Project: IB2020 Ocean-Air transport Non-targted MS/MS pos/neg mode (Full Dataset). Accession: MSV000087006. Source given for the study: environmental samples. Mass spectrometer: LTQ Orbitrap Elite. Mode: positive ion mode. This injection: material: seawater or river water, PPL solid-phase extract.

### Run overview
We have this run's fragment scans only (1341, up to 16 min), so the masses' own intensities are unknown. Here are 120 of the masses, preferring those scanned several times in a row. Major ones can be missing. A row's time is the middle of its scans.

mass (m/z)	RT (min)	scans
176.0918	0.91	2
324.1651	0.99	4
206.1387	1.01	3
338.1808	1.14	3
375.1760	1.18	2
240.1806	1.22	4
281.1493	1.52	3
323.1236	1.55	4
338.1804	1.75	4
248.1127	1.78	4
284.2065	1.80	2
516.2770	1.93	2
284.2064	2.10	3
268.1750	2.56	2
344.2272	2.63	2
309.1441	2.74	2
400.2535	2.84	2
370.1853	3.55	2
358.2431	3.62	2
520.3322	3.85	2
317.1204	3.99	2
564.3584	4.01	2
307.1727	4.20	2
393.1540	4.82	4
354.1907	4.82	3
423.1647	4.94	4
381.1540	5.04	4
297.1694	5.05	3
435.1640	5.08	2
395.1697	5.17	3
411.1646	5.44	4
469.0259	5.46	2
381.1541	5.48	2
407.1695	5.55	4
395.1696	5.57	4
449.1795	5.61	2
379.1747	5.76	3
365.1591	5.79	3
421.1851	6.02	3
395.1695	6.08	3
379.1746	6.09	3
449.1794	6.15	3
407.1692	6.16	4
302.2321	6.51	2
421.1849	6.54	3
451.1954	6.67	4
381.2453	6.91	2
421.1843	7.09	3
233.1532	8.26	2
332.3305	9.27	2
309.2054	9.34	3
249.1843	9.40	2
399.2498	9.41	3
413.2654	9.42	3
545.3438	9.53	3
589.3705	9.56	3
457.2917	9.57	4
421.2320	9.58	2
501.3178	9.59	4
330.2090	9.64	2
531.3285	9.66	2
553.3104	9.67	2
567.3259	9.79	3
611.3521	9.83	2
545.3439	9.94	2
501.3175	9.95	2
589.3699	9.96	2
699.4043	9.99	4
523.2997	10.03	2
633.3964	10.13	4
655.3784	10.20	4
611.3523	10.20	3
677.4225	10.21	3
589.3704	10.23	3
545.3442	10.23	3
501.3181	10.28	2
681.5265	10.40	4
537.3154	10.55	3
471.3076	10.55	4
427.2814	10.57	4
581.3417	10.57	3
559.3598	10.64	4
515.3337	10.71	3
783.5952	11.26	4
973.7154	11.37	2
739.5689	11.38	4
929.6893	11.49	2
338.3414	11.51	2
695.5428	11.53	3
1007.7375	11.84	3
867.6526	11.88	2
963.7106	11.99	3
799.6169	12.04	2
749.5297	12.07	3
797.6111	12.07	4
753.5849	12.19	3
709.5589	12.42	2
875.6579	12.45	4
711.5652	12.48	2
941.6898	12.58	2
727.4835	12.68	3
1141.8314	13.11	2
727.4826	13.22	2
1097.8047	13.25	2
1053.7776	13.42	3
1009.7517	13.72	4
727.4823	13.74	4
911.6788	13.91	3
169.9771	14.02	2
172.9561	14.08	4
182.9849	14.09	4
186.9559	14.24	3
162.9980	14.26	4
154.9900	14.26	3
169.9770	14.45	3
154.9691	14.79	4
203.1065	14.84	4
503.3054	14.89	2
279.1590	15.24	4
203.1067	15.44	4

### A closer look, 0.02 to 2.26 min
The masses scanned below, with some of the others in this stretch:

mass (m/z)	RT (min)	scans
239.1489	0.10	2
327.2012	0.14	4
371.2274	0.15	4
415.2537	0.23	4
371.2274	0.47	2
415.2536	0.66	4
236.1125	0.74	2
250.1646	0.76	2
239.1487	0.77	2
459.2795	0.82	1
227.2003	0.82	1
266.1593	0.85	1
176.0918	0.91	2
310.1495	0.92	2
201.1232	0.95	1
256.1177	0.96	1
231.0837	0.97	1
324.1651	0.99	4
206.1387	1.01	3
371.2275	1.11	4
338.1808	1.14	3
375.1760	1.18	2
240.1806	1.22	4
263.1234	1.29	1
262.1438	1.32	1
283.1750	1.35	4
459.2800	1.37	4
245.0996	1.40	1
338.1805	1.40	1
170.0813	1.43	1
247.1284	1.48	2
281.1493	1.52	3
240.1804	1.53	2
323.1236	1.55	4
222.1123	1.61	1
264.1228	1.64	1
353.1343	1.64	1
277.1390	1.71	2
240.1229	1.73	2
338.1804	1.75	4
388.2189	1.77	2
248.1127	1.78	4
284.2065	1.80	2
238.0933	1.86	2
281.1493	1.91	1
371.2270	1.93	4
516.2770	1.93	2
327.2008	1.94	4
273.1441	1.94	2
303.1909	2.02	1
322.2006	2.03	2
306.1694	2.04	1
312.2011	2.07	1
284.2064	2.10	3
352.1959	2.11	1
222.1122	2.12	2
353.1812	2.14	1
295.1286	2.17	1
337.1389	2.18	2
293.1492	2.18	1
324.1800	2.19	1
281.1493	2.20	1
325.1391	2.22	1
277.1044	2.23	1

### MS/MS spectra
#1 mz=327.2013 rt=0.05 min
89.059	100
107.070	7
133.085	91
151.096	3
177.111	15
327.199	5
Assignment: [M+H]+ of C14H30O8; probably heptaethylene glycol, OCCOCCOCCOCCOCCOCCOCCO or a near isomer. (p = 0.81).
Ranked candidates for C14H30O8 [M+H]+: heptaethylene glycol, OCCOCCOCCOCCOCCOCCOCCO (43%); something else (57%)
Fragment ions: 89.059 C4H9O2+; 107.070 C4H11O3+; 133.085 C6H13O3+; 177.111 C8H17O4+; 327.199 precursor

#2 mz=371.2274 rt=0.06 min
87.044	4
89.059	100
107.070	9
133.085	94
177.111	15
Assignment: Tentatively Octaethylene glycol, OCCOCCOCCOCCOCCOCCOCCOCCO (C16H34O9, [M+H]+). (p = 0.57).
Ranked candidates for C16H34O9 [M+H]+: Octaethylene glycol, OCCOCCOCCOCCOCCOCCOCCOCCO (57%); something else (43%)
Fragment ions: 89.059 C4H9O2+; 107.070 C4H11O3+; 133.085 C6H13O3+; 177.111 C8H17O4+

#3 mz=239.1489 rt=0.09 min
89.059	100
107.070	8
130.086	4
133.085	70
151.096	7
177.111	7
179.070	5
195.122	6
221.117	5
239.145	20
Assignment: Tentatively pentaethylene glycol, OCCOCCOCCOCCOCCO (C10H22O6, [M+H]+). (p = 0.61). Likely class: Organooxygen compounds.
Ranked candidates for C10H22O6 [M+H]+: pentaethylene glycol, OCCOCCOCCOCCOCCO (61%); something else (39%)
Fragment ions: 89.059 C4H9O2+; 107.070 C4H11O3+; 133.085 C6H13O3+; 151.096 C6H15O4+; 177.111 C8H17O4+; 195.122 C8H19O5+; 239.145 precursor

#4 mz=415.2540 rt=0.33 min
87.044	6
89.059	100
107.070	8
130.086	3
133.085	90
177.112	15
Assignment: Tentatively Nonaethylene glycol, OCCOCCOCCOCCOCCOCCOCCOCCOCCO (C18H38O10, [M+H]+). (p = 0.59). Likely class: Organooxygen compounds.
Ranked candidates for C18H38O10 [M+H]+: Nonaethylene glycol, OCCOCCOCCOCCOCCOCCOCCOCCOCCO (59%); something else (41%)
Fragment ions: 87.044 C4H7O2+; 89.059 C4H9O2+; 107.070 C4H11O3+; 133.085 C6H13O3+; 177.112 C8H17O4+

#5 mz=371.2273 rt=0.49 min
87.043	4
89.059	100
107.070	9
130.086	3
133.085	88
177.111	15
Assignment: Tentatively Octaethylene glycol, OCCOCCOCCOCCOCCOCCOCCOCCO (C16H34O9, [M+H]+). (p = 0.57). Likely class: Organooxygen compounds.
Ranked candidates for C16H34O9 [M+H]+: Octaethylene glycol, OCCOCCOCCOCCOCCOCCOCCOCCO (57%); something else (43%)
Fragment ions: 87.043 C4H7O2+; 89.059 C4H9O2+; 107.070 C4H11O3+; 133.085 C6H13O3+; 177.111 C8H17O4+

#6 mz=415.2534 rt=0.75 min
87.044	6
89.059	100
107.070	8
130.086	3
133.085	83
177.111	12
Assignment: Tentatively Nonaethylene glycol, OCCOCCOCCOCCOCCOCCOCCOCCOCCO (C18H38O10, [M+H]+). (p = 0.59). Likely class: Organooxygen compounds.
Ranked candidates for C18H38O10 [M+H]+: Nonaethylene glycol, OCCOCCOCCOCCOCCOCCOCCOCCOCCO (59%); something else (41%)
Fragment ions: 87.044 C4H7O2+; 89.059 C4H9O2+; 107.070 C4H11O3+; 133.085 C6H13O3+; 177.111 C8H17O4+

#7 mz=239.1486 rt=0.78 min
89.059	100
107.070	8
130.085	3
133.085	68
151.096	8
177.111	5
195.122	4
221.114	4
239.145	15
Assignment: Tentatively pentaethylene glycol, OCCOCCOCCOCCOCCO (C10H22O6, [M+H]+). (p = 0.61). Likely class: Organooxygen compounds.
Ranked candidates for C10H22O6 [M+H]+: pentaethylene glycol, OCCOCCOCCOCCOCCO (61%); something else (39%)
Fragment ions: 89.059 C4H9O2+; 107.070 C4H11O3+; 133.085 C6H13O3+; 151.096 C6H15O4+; 177.111 C8H17O4+; 195.122 C8H19O5+; 239.145 precursor

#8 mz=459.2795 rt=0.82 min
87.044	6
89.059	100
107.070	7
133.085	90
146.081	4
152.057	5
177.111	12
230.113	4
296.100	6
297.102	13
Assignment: Tentatively decaethylene glycol, OCCOCCOCCOCCOCCOCCOCCOCCOCCOCCO (C20H42O11, [M+H]+). (p = 0.69). Likely class: Organooxygen compounds.
Ranked candidates for C20H42O11 [M+H]+: decaethylene glycol, OCCOCCOCCOCCOCCOCCOCCOCCOCCOCCO (69%); something else (31%)
Fragment ions: 87.044 C4H7O2+; 89.059 C4H9O2+; 107.070 C4H11O3+; 133.085 C6H13O3+; 177.111 C8H17O4+

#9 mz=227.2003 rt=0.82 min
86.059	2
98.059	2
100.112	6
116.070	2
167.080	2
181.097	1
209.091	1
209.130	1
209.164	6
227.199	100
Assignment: No annotation.

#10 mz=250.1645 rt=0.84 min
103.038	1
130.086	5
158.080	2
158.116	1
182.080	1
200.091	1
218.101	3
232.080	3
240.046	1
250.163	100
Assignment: Ion formula probably C11H24NO5+. Another ion of the same compound would help confirm this.

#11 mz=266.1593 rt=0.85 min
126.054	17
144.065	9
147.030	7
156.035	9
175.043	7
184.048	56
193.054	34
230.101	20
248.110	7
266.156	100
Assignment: Unknown.

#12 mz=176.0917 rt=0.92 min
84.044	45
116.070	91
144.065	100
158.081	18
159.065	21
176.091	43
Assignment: Tentatively dimethyl 2-aminopentanedioate, COC(=O)CCC(N)C(=O)OC (C7H13NO4, [M+H]+). (p = 0.70). Likely class: Carboxylic acids and derivatives.
Ranked candidates for C7H13NO4 [M+H]+: dimethyl 2-aminopentanedioate, COC(=O)CCC(N)C(=O)OC (70%); something else (30%)
Fragment ions: 84.044 C4H6NO+; 116.070 C5H10NO2+; 144.065 C6H10NO3+; 158.081 C7H12NO3+; 159.065 C7H11O4+; 176.091 precursor

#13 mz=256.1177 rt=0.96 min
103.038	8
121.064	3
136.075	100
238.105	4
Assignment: Ion C12H18NO5+, likely [M+H]+ of C12H17NO5; structure open. (p = 0.96).
Ranked candidates for C12H17NO5 [M+H]+: NC(Cc1ccc(O)cc1)C(=O)OCC(O)CO (26%); 1,2-dihydroxypropyl 2-amino-3-(3-hydroxyphenyl)propanoate, CC(O)C(O)OC(=O)C(N)Cc1cccc(O)c1 (4%); NC(Cc1ccc(O)cc1)C(=O)OC(CO)CO (in silico) (4%); something else (66%)
Fragment ions: 103.038 C4H7O3+; 136.075 C8H10NO+

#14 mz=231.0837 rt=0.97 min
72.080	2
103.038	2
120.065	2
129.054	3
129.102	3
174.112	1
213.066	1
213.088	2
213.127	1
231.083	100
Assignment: By mass alone: 120.065 C4H10NO3+, 103.038 C4H7O3+, 72.080 C4H10N+.

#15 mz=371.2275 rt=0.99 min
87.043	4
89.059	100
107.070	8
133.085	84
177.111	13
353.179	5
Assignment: Tentatively Octaethylene glycol, OCCOCCOCCOCCOCCOCCOCCOCCO (C16H34O9, [M+H]+). (p = 0.57).
Ranked candidates for C16H34O9 [M+H]+: Octaethylene glycol, OCCOCCOCCOCCOCCOCCOCCOCCO (57%); something else (43%)
Fragment ions: 87.043 C4H7O2+; 89.059 C4H9O2+; 107.070 C4H11O3+; 133.085 C6H13O3+; 177.111 C8H17O4+

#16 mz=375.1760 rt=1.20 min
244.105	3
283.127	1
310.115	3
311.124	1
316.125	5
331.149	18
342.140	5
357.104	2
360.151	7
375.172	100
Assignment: Ranked ion formulas (unconfirmed): C16H27N2O8+ 0.81. The first would be C16H26N2O8 as [M+H]+. If C16H27N2O8+: fragment formulas: 331.149 C14H23N2O7+, 283.127 C13H19N2O5+.

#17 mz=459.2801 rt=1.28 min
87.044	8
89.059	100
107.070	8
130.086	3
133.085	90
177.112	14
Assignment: Likely decaethylene glycol, OCCOCCOCCOCCOCCOCCOCCOCCOCCOCCO (C20H42O11, [M+H]+). (p = 0.71).
Ranked candidates for C20H42O11 [M+H]+: decaethylene glycol, OCCOCCOCCOCCOCCOCCOCCOCCOCCOCCO (71%); something else (29%)
Fragment ions: 87.044 C4H7O2+; 89.059 C4H9O2+ (*CCOCCO); 107.070 C4H11O3+ (*OCCOCCO); 133.085 C6H13O3+ (*CCOCCOCCO); 177.112 C8H17O4+ (*CCOCCOCCOCCO)

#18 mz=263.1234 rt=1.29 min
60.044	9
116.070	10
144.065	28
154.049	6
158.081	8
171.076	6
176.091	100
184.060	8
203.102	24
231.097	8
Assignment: Ion C10H19N2O6+, likely [M+H]+ of C10H18N2O6; structure open. (p = 0.99). Likely class: Carboxylic acids and derivatives.
Ranked candidates for C10H18N2O6 [M+H]+: COC(=O)CCC(NC(=O)C(N)CO)C(=O)OC (in silico) (16%); something else (84%)
Fragment ions: 60.044 C2H6NO+; 116.070 C5H10NO2+; 144.065 C6H10NO3+; 154.049 C7H8NO3+; 158.081 C7H12NO3+; 171.076 C7H11N2O3+; 176.091 C7H14NO4+; 184.060 C8H10NO4+; 203.102 C8H15N2O4+; 231.097 C9H15N2O5+

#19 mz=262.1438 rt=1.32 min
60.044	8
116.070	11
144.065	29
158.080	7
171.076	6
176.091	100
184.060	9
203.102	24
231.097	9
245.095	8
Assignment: Ion formula C15H20NO3+; adduct and structure open. A better scan would help confirm this. Some main peaks are unassigned, so the spectrum may be mixed.

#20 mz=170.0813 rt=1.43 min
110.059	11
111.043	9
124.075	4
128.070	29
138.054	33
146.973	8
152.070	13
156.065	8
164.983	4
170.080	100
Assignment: Ion formula C8H12NO3+; adduct and structure open. (p = 1.00).
Fragment ions: 110.059 C6H8NO+; 111.043 C6H7O2+; 124.075 C7H10NO+; 128.070 C6H10NO2+; 138.054 C7H8NO2+; 152.070 C8H10NO2+; 156.065 C7H10NO3+; 170.080 precursor

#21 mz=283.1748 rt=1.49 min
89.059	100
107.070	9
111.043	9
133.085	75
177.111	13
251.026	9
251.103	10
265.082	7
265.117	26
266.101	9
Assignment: Ranked ion formulas (unconfirmed): C12H27O7+ 0.59. The first would be C12H26O7 as [M+H]+. If C12H27O7+: assigned product ions: 177.111 C8H17O4+, 133.085 C6H13O3+, 111.043 C6H7O2+, 107.070 C4H11O3+, 89.059 C4H9O2+. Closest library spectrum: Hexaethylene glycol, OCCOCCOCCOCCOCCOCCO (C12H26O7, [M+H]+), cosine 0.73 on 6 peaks; too weak to name it.

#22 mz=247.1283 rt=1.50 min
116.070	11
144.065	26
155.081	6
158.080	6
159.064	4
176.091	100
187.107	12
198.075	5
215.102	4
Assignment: [M+H]+ of C10H18N2O5; a weak lead is dimethyl (2R)-2-[[(2S)-2-aminopropanoyl]amino]pentanedioate, COC(=O)CCC(NC(=O)C(C)N)C(=O)OC or something close to it. (p = 0.63). Likely class: Carboxylic acids and derivatives.
Fragment ions: 116.070 C5H10NO2+; 144.065 C6H10NO3+; 155.081 C7H11N2O2+; 158.080 C7H12NO3+; 159.064 C7H11O4+; 176.091 C7H14NO4+; 187.107 C8H15N2O3+; 198.075 C9H12NO4+; 215.102 C9H15N2O4+

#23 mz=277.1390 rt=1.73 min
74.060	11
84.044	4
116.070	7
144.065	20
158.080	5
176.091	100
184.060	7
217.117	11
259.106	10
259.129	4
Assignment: Ion C11H21N2O6+, likely [M+H]+ of C11H20N2O6; structure open. (p = 0.99). Likely class: Carboxylic acids and derivatives.
Ranked candidates for C11H20N2O6 [M+H]+: COC(=O)CCC(NC(=O)C(N)C(C)O)C(=O)OC (in silico) (13%); something else (87%)
Fragment ions: 74.060 C3H8NO+; 84.044 C4H6NO+; 116.070 C5H10NO2+; 144.065 C6H10NO3+; 158.080 C7H12NO3+; 176.091 C7H14NO4+; 184.060 C8H10NO4+; 217.117 C9H17N2O4+

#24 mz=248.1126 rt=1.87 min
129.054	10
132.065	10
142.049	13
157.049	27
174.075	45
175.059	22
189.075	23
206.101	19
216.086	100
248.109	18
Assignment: Ion C10H18NO6+, likely [M+H]+ of C10H17NO6; structure open. (p = 0.85). Likely class: Carboxylic acids and derivatives.
Fragment ions: 129.054 C6H9O3+; 132.065 C5H10NO3+; 142.049 C6H8NO3+; 157.049 C7H9O4+; 174.075 C7H12NO4+; 175.059 C7H11O5+; 189.075 C8H13O5+; 206.101 C8H16NO5+; 216.086 C9H14NO5+; 248.109 precursor

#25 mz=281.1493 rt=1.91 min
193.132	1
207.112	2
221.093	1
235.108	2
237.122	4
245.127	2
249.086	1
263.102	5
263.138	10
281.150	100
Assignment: Neutral losses: H2O to 263.138, 2 H2O to 245.127.

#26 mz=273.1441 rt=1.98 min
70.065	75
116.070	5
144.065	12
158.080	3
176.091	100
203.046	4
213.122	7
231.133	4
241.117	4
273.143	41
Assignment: Ion C12H21N2O5+, likely [M+H]+ of C12H20N2O5; structure open. (p = 1.00).
Ranked candidates for C12H20N2O5 [M+H]+: COC(=O)CCC(NC(=O)C1CCCN1)C(=O)OC (in silico) (19%); 2-[[(2S)-pyrrolidine-2-carbonyl]amino]heptanedioic acid, O=C(O)CCCCC(NC(=O)C1CCCN1)C(=O)O (4%); something else (77%)
Fragment ions: 70.065 C4H8N+; 116.070 C5H10NO2+; 144.065 C6H10NO3+; 176.091 C7H14NO4+; 213.122 C10H17N2O3+; 231.133 C10H19N2O4+; 241.117 C11H17N2O4+; 273.143 precursor

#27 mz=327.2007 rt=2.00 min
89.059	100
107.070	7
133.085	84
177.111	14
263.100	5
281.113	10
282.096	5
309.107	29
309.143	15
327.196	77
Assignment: By mass alone: 133.085 C6H13O3+, 107.070 C4H11O3+, 89.059 C4H9O2+. Commonly read as 133.085 (polyethylene glycol unit), 89.059 (polyethylene glycol unit), though other structures fit. Ranked ion formulas (unconfirmed): C14H31O8+ 0.33.

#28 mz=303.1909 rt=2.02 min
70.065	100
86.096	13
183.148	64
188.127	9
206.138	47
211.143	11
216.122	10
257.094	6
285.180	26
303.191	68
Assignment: Ion C14H27N2O5+, likely [M+H]+ of C14H26N2O5; structure open. (p = 0.98).
Ranked candidates for C14H26N2O5 [M+H]+: CCC(C)C(NC(=O)C1CCCN1)C(=O)OCC(O)CO (in silico) (16%); something else (84%)
Fragment ions: 70.065 C4H8N+; 86.096 C5H12N+; 183.148 C10H19N2O+; 188.127 C9H18NO3+; 206.138 C9H20NO4+; 211.143 C11H19N2O2+; 216.122 C10H18NO4+; 285.180 C14H25N2O4+; 303.191 precursor

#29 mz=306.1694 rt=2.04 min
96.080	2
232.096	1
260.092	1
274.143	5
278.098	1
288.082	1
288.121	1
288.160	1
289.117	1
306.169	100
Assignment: Ion formula probably C17H24NO4+. (p = 0.70).
Fragment ions: 96.080 C6H10N+; 232.096 C13H14NO3+; 274.143 C16H20NO3+; 306.169 precursor

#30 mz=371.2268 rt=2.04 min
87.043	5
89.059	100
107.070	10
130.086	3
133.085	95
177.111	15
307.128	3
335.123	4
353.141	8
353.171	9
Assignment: Tentatively Octaethylene glycol, OCCOCCOCCOCCOCCOCCOCCOCCO (C16H34O9, [M+H]+). (p = 0.55). Likely class: Organooxygen compounds.
Ranked candidates for C16H34O9 [M+H]+: Octaethylene glycol, OCCOCCOCCOCCOCCOCCOCCOCCO (55%); something else (45%)
Fragment ions: 87.043 C4H7O2+; 89.059 C4H9O2+; 107.070 C4H11O3+; 133.085 C6H13O3+; 177.111 C8H17O4+

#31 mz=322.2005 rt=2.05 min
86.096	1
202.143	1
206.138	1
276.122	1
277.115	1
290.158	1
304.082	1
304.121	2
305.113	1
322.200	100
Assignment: Ion formula probably C18H28NO4+. A better scan would help confirm this.

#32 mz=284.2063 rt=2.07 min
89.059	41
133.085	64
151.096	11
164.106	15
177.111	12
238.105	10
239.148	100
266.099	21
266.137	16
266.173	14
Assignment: Ion C12H30NO6+, likely [M+NH4]+ of C12H26O6; structure open. (p = 0.89). Likely class: Organooxygen compounds.
Ranked candidates for C12H26O6 [M+NH4]+: 3,6,9,12,15-Pentaoxaheptadecan-1-ol, CCOCCOCCOCCOCCOCCO (41%); something else (59%)
Fragment ions: 89.059 C4H9O2+; 133.085 C6H13O3+; 151.096 C6H15O4+; 239.148 C10H23O6+

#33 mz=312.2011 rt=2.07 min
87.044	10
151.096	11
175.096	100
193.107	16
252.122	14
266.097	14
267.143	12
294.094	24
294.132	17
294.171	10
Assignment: Ion formula probably C13H30NO7+.

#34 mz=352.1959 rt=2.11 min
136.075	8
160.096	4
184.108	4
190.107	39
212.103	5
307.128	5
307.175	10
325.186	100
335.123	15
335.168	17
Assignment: Ion formula C15H30NO8+; adduct and structure open. A better scan would help confirm this.

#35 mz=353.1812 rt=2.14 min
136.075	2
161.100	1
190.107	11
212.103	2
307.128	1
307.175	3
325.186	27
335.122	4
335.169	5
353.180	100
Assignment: Ion formula probably C16H25N4O5+. (p = 0.53).
Fragment ions: 136.075 C8H10NO+; 190.107 C8H16NO4+; 307.128 C15H19N2O5+; 307.175 C15H23N4O3+; 325.186 C15H25N4O4+; 335.169 C16H23N4O4+; 353.180 precursor

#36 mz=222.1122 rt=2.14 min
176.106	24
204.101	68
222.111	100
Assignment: Ion C12H16NO3+, likely [M+H]+ of C12H15NO3; structure open. (p = 0.90).
Fragment ions: 176.106 C11H14NO+; 204.101 C12H14NO2+; 222.111 precursor

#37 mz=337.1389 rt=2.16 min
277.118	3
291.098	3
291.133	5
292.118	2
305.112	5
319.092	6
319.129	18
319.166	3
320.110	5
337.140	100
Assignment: Neutral losses: NH3 to 320.110, CH4O to 305.112, CH2O2 to 291.133, C2H4O2 to 277.118.

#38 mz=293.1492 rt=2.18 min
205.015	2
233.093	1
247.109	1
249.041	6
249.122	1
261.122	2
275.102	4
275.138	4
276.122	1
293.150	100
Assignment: Ion formula probably C15H21N2O4+. A better scan would help confirm this.

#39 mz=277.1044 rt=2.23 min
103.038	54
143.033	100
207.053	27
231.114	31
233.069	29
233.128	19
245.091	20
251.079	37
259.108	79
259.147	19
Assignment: Ion formula C10H22KO6+; adduct and structure open. Another ion of the same compound would help confirm this.

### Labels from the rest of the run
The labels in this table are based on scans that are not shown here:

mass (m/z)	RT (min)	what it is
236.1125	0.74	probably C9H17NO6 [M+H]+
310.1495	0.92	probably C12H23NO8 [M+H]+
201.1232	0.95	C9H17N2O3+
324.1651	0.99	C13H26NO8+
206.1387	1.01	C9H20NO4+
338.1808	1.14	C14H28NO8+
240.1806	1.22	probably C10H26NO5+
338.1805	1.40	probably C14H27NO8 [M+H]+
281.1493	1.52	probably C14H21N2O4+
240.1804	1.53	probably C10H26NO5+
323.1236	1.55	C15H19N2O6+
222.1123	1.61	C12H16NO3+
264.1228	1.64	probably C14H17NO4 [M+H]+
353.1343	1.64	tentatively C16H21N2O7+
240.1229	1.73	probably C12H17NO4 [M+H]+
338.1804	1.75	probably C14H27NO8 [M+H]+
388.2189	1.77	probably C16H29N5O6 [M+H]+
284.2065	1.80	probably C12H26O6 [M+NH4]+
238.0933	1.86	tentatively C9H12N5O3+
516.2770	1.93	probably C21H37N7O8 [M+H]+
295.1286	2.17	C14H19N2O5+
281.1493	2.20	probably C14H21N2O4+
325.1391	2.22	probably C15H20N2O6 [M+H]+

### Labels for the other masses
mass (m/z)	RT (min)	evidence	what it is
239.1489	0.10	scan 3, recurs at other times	tentatively pentaethylene glycol, C10H22O6 [M+H]+, usually a lab contaminant (perhaps background, or a peak's tail)
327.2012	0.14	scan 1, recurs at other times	likely heptaethylene glycol or an isomer, C14H30O8 [M+H]+, usually a lab contaminant (perhaps background, or a peak's tail)
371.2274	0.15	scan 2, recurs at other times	tentatively Octaethylene glycol, C16H34O9 [M+H]+, usually a lab contaminant (perhaps background, or a peak's tail)
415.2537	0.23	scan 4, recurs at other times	tentatively Nonaethylene glycol, C18H38O10 [M+H]+, usually a lab contaminant (perhaps background, or a peak's tail)
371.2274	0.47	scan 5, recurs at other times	tentatively Octaethylene glycol, C16H34O9 [M+H]+, usually a lab contaminant (perhaps background, or a peak's tail)
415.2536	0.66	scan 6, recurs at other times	tentatively Nonaethylene glycol, C18H38O10 [M+H]+, usually a lab contaminant (perhaps background, or a peak's tail)
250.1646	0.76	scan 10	tentatively C11H24NO5+
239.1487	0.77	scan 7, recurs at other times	tentatively pentaethylene glycol, C10H22O6 [M+H]+, usually a lab contaminant (perhaps background, or a peak's tail)
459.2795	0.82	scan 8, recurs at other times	tentatively decaethylene glycol, C20H42O11 [M+H]+, usually a lab contaminant (perhaps background, or a peak's tail)
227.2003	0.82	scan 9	unknown
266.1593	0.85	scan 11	unknown
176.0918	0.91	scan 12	tentatively dimethyl 2-aminopentanedioate, C7H13NO4 [M+H]+
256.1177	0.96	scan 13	probably C12H17NO5 [M+H]+
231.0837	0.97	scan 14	unknown
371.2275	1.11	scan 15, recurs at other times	tentatively Octaethylene glycol, C16H34O9 [M+H]+, usually a lab contaminant (perhaps background, or a peak's tail)
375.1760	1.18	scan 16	unknown
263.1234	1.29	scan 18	probably C10H18N2O6 [M+H]+
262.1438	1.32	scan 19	probably C15H20NO3+ (the spectrum may be mixed)
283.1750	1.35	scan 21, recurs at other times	unknown (perhaps background, or a peak's tail)
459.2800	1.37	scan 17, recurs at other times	likely decaethylene glycol, C20H42O11 [M+H]+, usually a lab contaminant (perhaps background, or a peak's tail)
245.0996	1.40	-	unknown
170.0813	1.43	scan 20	C8H12NO3+
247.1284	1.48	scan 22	tentatively dimethyl (2R)-2-[[(2S)-2-aminopropanoyl]amino]pentanedioate or an isomer, C10H18N2O5 [M+H]+
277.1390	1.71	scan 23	probably C11H20N2O6 [M+H]+
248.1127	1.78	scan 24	probably C10H17NO6 [M+H]+
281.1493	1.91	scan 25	unknown
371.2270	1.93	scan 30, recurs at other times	tentatively Octaethylene glycol, C16H34O9 [M+H]+, usually a lab contaminant (perhaps background, or a peak's tail)
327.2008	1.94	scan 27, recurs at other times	unknown (perhaps background, or a peak's tail)
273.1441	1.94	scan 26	probably C12H20N2O5 [M+H]+
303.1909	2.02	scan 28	probably C14H26N2O5 [M+H]+
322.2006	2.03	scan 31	tentatively C18H28NO4+
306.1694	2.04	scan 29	tentatively C17H24NO4+
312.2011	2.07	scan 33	tentatively C13H30NO7+
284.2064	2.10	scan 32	probably C12H26O6 [M+NH4]+
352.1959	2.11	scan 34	probably C15H30NO8+
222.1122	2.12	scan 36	probably C12H15NO3 [M+H]+
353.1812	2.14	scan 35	tentatively C16H25N4O5+
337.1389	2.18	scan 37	unknown
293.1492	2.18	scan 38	tentatively C15H21N2O4+
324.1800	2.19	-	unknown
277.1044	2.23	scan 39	probably C10H22KO6+